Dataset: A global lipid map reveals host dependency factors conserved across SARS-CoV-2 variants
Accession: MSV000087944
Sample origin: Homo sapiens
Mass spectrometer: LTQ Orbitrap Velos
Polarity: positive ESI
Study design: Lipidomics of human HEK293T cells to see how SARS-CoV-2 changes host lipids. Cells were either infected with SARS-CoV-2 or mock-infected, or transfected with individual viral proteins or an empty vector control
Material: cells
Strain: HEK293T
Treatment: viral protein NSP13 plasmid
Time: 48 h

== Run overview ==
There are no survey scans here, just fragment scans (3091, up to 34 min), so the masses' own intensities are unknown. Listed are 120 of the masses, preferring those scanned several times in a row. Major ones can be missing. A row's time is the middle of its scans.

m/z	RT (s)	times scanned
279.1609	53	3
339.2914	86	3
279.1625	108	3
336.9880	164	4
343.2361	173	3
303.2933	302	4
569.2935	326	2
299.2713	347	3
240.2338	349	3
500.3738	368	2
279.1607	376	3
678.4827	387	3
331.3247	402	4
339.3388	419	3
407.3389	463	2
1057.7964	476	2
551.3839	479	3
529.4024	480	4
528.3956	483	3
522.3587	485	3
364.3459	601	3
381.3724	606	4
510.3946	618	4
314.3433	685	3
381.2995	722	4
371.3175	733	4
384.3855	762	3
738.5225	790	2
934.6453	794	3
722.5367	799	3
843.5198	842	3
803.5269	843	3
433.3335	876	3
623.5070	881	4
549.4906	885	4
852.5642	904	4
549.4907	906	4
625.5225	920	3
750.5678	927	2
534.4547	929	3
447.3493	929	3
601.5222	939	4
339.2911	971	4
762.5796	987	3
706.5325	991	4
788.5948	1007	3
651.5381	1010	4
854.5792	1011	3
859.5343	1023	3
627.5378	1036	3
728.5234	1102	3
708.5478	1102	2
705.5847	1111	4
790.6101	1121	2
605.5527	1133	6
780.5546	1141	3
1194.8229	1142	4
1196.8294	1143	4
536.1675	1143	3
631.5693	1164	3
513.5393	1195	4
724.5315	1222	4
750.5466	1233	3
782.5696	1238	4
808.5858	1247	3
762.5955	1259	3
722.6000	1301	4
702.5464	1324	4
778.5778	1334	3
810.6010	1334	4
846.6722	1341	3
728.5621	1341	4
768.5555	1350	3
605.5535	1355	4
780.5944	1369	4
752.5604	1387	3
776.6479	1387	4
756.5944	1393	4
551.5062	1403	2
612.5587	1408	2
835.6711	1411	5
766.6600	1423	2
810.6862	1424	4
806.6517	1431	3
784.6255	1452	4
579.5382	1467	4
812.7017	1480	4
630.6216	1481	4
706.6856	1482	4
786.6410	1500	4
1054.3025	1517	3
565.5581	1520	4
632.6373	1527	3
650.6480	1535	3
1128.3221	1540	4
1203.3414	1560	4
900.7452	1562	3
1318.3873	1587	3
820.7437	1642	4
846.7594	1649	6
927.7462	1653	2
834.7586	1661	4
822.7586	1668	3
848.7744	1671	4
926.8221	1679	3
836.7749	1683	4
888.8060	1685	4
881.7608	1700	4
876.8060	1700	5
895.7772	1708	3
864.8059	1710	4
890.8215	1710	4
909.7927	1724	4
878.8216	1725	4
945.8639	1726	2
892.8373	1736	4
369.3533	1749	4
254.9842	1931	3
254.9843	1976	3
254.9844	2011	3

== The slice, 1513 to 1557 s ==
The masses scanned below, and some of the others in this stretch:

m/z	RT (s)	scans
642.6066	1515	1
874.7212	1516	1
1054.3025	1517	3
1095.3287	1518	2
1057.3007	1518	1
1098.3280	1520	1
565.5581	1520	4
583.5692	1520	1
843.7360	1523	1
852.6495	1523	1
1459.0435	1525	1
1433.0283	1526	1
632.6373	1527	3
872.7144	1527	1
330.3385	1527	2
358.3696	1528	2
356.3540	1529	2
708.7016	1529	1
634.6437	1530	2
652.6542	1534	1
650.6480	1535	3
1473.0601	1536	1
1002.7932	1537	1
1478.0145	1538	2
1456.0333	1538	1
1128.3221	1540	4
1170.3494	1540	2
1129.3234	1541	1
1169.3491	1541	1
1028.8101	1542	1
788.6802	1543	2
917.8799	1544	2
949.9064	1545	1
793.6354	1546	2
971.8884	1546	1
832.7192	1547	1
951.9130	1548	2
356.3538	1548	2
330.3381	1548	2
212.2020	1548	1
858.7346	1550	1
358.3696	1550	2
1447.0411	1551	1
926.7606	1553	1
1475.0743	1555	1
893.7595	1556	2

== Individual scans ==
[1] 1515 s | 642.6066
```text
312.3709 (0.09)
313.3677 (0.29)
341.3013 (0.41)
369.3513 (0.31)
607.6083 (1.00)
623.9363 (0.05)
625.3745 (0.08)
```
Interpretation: Ion formula probably C39H80NO5+. Some main peaks are unassigned, so the spectrum may be mixed.

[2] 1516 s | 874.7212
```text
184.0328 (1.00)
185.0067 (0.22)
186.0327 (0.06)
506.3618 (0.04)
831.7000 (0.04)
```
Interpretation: A weak lead: PC 42:1, C50H98NO8P, [M+H]+. What was isolated is the M+2 isotope of that ion. Estimated probability 0.59.

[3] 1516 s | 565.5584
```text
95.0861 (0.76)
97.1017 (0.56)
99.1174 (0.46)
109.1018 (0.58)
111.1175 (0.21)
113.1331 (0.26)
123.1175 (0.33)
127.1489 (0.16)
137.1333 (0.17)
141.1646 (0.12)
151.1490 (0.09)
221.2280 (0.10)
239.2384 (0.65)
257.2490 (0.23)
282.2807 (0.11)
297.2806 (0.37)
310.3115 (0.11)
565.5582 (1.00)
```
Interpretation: Candidate ion formulas, none certain: C37H73O3+ 0.80. If right, neutral C37H72O3, [M+H]+. Assuming C37H73O3+: assigned ions: 297.2806 C19H37O2+, 257.2490 C16H33O2+, 239.2384 C16H31O+, 221.2280 C16H29+, 151.1490 C11H19+, 141.1646 C10H21+, 137.1333 C10H17+, 127.1489 C9H19+, 123.1175 C9H15+, 113.1331 C8H17+, 111.1175 C8H15+, 109.1018 C8H13+, 99.1174 C7H15+, 97.1017 C7H13+, 95.0861 C7H11+. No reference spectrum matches.

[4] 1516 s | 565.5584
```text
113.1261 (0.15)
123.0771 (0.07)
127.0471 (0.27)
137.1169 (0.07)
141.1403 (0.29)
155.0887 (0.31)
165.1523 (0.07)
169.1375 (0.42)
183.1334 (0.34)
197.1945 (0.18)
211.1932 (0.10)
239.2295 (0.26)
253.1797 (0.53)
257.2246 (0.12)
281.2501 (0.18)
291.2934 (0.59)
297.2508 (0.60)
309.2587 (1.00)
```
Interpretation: Ion formula probably C37H73O3+. This ion alone may not settle the call. Some main peaks are unassigned, so the spectrum may be mixed.

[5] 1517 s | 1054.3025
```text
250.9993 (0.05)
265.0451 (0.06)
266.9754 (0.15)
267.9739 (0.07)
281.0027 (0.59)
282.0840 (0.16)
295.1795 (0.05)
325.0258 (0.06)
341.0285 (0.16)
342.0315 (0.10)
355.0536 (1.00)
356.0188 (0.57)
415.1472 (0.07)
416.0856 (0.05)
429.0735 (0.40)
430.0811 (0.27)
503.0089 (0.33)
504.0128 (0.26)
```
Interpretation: Reads as siloxane background ion. This scan alone may not settle the call. Estimated probability 0.93.

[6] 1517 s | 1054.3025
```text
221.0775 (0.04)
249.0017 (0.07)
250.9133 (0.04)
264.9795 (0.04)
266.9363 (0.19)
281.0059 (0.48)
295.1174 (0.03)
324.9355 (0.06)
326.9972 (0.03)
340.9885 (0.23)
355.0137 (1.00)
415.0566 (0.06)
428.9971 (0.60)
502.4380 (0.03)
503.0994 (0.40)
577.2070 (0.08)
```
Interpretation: Reads as siloxane background ion. This scan alone may not settle the call. Estimated probability 0.93.

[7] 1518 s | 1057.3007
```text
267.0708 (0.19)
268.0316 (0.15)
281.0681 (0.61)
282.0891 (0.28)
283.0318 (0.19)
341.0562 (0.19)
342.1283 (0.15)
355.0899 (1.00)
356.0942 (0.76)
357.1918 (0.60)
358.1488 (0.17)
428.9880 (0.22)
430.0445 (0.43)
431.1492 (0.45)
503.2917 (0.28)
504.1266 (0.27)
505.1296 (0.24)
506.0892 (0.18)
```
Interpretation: Reads as siloxane background ion. This scan alone may not settle the call. Estimated probability 0.93.

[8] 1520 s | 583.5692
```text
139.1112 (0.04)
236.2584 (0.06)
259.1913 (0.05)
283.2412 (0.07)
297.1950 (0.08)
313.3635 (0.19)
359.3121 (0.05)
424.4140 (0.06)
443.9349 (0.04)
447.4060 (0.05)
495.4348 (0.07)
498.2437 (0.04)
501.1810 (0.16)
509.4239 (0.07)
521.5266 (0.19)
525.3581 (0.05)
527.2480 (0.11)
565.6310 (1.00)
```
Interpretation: The ion is C37H75O4+. This scan alone may not settle the call. Some main peaks are unassigned, so the spectrum may be mixed.

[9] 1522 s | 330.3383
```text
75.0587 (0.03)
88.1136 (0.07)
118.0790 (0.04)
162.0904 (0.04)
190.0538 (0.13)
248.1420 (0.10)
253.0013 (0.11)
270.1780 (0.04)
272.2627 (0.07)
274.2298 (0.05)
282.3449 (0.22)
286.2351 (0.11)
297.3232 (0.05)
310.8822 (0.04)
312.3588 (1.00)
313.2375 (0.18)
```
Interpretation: Ion formula probably C20H44NO2+. Some main peaks are unassigned, so the spectrum may be mixed.

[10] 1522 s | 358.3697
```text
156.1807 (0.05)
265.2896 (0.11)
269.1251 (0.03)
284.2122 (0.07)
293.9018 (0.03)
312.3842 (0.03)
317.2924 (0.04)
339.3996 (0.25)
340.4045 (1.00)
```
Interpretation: The ion is C22H48NO2+. Some main peaks are unassigned, so the spectrum may be mixed.

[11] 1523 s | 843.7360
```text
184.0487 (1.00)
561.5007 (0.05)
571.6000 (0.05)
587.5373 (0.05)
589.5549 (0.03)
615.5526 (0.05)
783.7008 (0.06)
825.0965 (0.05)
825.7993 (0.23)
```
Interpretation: Ion formula probably C49H100N2O6P+. This scan alone may not settle the call.

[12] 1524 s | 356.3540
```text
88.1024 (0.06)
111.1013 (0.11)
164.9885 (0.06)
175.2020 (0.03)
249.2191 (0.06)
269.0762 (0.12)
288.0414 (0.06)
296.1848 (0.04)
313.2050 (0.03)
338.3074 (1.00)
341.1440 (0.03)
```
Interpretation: Ion formula probably C22H46NO2+. Some main peaks are unassigned, so the spectrum may be mixed.

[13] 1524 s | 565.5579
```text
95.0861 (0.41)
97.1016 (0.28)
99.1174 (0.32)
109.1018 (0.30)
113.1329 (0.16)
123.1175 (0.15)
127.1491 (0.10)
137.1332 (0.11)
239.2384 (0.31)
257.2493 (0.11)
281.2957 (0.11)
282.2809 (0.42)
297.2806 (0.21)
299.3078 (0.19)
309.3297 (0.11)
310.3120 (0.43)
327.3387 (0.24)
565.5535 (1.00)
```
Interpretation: Small ions: 137.1332 C10H17+, 127.1491 C9H19+, 123.1175 C9H15+, 113.1329 C8H17+, 109.1018 C8H13+, 99.1174 C7H15+, 97.1016 C7H13+, 95.0861 C7H11+. Formula: undetermined. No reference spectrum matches.

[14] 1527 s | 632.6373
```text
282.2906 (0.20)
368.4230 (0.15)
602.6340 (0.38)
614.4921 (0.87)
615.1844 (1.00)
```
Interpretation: The ion is C42H82NO2+. This scan alone may not settle the call. Some main peaks are unassigned, so the spectrum may be mixed.

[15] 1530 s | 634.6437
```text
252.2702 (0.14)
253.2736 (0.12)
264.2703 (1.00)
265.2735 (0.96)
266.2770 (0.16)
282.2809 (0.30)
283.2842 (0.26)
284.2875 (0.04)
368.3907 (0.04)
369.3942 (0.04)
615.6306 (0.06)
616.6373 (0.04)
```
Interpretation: Reads as inorganic or metal-containing ion. This scan alone may not settle the call. Estimated probability 0.78.

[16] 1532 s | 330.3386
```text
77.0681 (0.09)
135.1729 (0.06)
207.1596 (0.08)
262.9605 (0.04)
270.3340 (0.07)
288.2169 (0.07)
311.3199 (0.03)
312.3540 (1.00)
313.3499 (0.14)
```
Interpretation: Ion formula probably C20H44NO2+. This scan alone may not settle the call. Some main peaks are unassigned, so the spectrum may be mixed.

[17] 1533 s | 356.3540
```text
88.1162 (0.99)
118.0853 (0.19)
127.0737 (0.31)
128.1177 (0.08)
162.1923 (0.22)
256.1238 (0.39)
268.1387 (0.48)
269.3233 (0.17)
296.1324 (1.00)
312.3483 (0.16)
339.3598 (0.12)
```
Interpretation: The ion is C22H46NO2+. Some main peaks are unassigned, so the spectrum may be mixed.

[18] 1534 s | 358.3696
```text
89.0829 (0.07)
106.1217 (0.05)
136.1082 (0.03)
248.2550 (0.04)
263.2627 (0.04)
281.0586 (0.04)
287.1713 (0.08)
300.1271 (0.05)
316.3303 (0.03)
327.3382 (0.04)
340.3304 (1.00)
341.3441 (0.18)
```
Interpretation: The ion is C22H48NO2+.

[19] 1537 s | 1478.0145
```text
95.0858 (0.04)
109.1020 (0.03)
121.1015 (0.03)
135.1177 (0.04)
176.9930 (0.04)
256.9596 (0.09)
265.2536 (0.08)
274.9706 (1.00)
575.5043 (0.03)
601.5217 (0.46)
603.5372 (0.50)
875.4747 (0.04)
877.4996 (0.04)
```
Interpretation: A weak lead: CL 72:5, C81H148O17P2, [M+Na]+. Estimated probability 0.58.
Fragment ions: 95.0858 C7H11+; 176.9930 C3H7NaO5P+; 256.9596 C3H8NaO8P2+; 265.2536 C18H33O+; 274.9706 C3H10NaO9P2+

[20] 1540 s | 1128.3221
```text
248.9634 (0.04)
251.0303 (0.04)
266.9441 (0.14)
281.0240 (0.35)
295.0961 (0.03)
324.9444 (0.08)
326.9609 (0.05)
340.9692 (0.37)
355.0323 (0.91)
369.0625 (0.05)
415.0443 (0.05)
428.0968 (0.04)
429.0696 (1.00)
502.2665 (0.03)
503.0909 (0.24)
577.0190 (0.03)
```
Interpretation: Reads as siloxane background ion. This scan alone may not settle the call. Estimated probability 0.93.

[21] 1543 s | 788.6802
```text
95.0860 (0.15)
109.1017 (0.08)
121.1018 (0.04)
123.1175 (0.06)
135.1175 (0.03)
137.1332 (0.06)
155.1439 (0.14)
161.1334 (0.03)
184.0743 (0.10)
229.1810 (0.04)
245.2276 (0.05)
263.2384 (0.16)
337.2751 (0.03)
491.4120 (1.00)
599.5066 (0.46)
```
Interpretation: Level 3: TG 46:4 | C49H86O6 | [M+NH4]+.
Fragment ions: 95.0860 C7H11+; 109.1017 C8H13+; 123.1175 C9H15+; 137.1332 C10H17+; 155.1439 C10H19O+; 245.2276 C18H29+; 263.2384 C18H31O+; 491.4120 C31H55O4+; 599.5066 C39H67O4+

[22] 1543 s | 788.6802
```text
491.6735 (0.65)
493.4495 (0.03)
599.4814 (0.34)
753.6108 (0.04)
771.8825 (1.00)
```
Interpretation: The ion is C49H90NO6+. This scan alone may not settle the call. Some main peaks are unassigned, so the spectrum may be mixed.

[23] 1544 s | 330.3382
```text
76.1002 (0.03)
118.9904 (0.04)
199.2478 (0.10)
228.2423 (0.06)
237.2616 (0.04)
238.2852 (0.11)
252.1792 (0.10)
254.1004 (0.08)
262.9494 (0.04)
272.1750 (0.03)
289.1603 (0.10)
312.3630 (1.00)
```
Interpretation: Ion formula probably C20H44NO2+. Some main peaks are unassigned, so the spectrum may be mixed.

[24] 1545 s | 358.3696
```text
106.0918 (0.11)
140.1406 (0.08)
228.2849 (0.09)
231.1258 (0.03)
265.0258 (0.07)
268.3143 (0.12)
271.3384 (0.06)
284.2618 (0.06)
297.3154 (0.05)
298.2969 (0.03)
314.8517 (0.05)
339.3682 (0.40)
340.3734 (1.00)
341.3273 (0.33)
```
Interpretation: Ion formula probably C22H48NO2+.

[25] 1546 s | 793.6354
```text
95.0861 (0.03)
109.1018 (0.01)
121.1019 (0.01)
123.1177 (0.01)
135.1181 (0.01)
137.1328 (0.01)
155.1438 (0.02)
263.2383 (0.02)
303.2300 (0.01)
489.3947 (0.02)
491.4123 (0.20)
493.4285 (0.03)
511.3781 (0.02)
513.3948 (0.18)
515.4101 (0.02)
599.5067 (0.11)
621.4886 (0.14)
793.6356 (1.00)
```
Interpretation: Appears at about the same time as scan 21, and together they fit one molecule, C49H86O6, as [M+NH4]+ there and [M+Na]+ here. That would make the ion C49H86NaO6+.
Fragment ions: 95.0861 C7H11+; 109.1018 C8H13+; 121.1019 C9H13+; 137.1328 C10H17+; 155.1438 C10H19O+; 263.2383 C18H31O+; 489.3947 C29H54NaO4+; 491.4123 C31H55O4+; 493.4285 C31H57O4+; 511.3781 C31H52NaO4+; 513.3948 C31H54NaO4+; 515.4101 C31H56NaO4+; 621.4886 C39H66NaO4+; 793.6356 C49H86NaO6+ precursor

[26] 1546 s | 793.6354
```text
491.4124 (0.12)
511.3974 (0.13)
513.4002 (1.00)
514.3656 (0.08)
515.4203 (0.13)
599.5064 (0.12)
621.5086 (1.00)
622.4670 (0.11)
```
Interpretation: Comes out with scan 21, and together they fit one molecule, C49H86O6, as [M+NH4]+ there and [M+Na]+ here. The ion is then C49H86NaO6+.

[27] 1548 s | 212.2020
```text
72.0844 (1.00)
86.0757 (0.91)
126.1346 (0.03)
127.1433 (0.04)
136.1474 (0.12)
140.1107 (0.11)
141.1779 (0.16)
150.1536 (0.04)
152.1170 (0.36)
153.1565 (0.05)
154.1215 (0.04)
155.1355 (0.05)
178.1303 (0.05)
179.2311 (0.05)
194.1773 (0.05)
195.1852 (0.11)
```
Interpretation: Ion formula probably C13H26NO+. This scan alone may not settle the call. Some main peaks are unassigned, so the spectrum may be mixed.

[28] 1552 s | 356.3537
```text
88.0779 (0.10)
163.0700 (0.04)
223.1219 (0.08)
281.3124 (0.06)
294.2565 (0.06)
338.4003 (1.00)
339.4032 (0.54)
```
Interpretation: Ion formula probably C22H46NO2+. Some main peaks are unassigned, so the spectrum may be mixed.

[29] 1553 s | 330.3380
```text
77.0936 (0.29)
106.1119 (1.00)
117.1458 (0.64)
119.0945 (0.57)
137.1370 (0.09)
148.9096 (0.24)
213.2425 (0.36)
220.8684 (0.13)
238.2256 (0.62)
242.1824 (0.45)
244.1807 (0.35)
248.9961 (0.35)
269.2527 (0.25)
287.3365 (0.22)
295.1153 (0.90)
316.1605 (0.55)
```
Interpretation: The ion is C20H44NO2+. This scan alone may not settle the call. Some main peaks are unassigned, so the spectrum may be mixed.

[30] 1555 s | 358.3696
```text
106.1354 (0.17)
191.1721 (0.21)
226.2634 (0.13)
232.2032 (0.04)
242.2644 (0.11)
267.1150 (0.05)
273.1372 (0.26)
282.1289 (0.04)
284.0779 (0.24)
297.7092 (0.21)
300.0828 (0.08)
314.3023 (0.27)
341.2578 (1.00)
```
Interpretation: Ion formula probably C22H48NO2+.

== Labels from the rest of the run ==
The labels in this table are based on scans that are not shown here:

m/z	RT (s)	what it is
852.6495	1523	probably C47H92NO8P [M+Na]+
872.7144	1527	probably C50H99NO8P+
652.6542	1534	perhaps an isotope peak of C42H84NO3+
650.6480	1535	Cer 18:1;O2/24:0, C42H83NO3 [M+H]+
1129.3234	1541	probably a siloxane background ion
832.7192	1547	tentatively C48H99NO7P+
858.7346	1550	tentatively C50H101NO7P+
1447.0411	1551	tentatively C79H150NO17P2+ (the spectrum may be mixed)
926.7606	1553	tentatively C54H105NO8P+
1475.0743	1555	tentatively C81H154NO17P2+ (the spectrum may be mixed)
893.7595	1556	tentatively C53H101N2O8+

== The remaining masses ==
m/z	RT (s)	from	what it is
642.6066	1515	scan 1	tentatively C39H80NO5+ (the spectrum may be mixed)
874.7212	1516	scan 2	perhaps an isotope peak of C50H99NO8P+
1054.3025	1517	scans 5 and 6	probably a siloxane background ion
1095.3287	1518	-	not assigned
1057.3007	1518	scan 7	probably a siloxane background ion
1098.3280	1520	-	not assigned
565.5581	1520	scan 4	tentatively C37H73O3+ (the spectrum may be mixed)
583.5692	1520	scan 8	probably C37H75O4+ (the spectrum may be mixed)
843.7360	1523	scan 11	tentatively C49H100N2O6P+
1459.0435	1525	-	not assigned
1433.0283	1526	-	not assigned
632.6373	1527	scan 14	probably C42H82NO2+ (the spectrum may be mixed)
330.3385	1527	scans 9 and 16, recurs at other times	tentatively C20H44NO2+ (the spectrum may be mixed) (perhaps background, or a peak's tail)
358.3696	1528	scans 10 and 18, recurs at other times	probably C22H48NO2+ (the spectrum may be mixed) (perhaps background, or a peak's tail)
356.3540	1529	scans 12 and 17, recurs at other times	tentatively C22H46NO2+ (the spectrum may be mixed) (perhaps background, or a peak's tail)
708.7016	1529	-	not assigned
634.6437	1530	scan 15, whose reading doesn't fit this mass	not assigned
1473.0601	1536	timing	probably [M+NH4]+ of the molecule that gives 1478.0145 (tentatively CL 72:5)
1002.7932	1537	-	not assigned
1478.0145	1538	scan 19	tentatively CL 72:5, C81H148O17P2 [M+Na]+
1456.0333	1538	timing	probably [M+H]+ of the molecule that gives 1478.0145 (tentatively CL 72:5)
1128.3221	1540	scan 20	probably a siloxane background ion
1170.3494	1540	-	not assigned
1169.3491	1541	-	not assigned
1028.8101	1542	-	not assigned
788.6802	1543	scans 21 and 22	TG 46:4, C49H86O6 [M+NH4]+
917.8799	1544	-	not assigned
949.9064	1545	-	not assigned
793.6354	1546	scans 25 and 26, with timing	probably [M+Na]+ of the molecule that gives 788.6802 (TG 46:4)
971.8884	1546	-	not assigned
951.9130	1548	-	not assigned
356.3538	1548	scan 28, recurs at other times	tentatively C22H46NO2+ (the spectrum may be mixed) (perhaps background, or a peak's tail)
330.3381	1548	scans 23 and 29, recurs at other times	tentatively C20H44NO2+ (the spectrum may be mixed) (perhaps background, or a peak's tail)
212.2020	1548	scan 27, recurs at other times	tentatively C13H26NO+ (the spectrum may be mixed) (perhaps background, or a peak's tail)
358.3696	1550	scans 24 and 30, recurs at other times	tentatively C22H48NO2+ (perhaps background, or a peak's tail)

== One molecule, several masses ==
- At 1538 s, 3 masses probably come from one molecule, tentatively CL 72:5 (C81H148O17P2): 1478.0145 [M+Na]+, 1456.0333 [M+H]+ and 1473.0601 [M+NH4]+.
- At 1543 s, 2 masses probably come from one molecule, TG 46:4 (C49H86O6): 788.6802 [M+NH4]+ and 793.6354 [M+Na]+.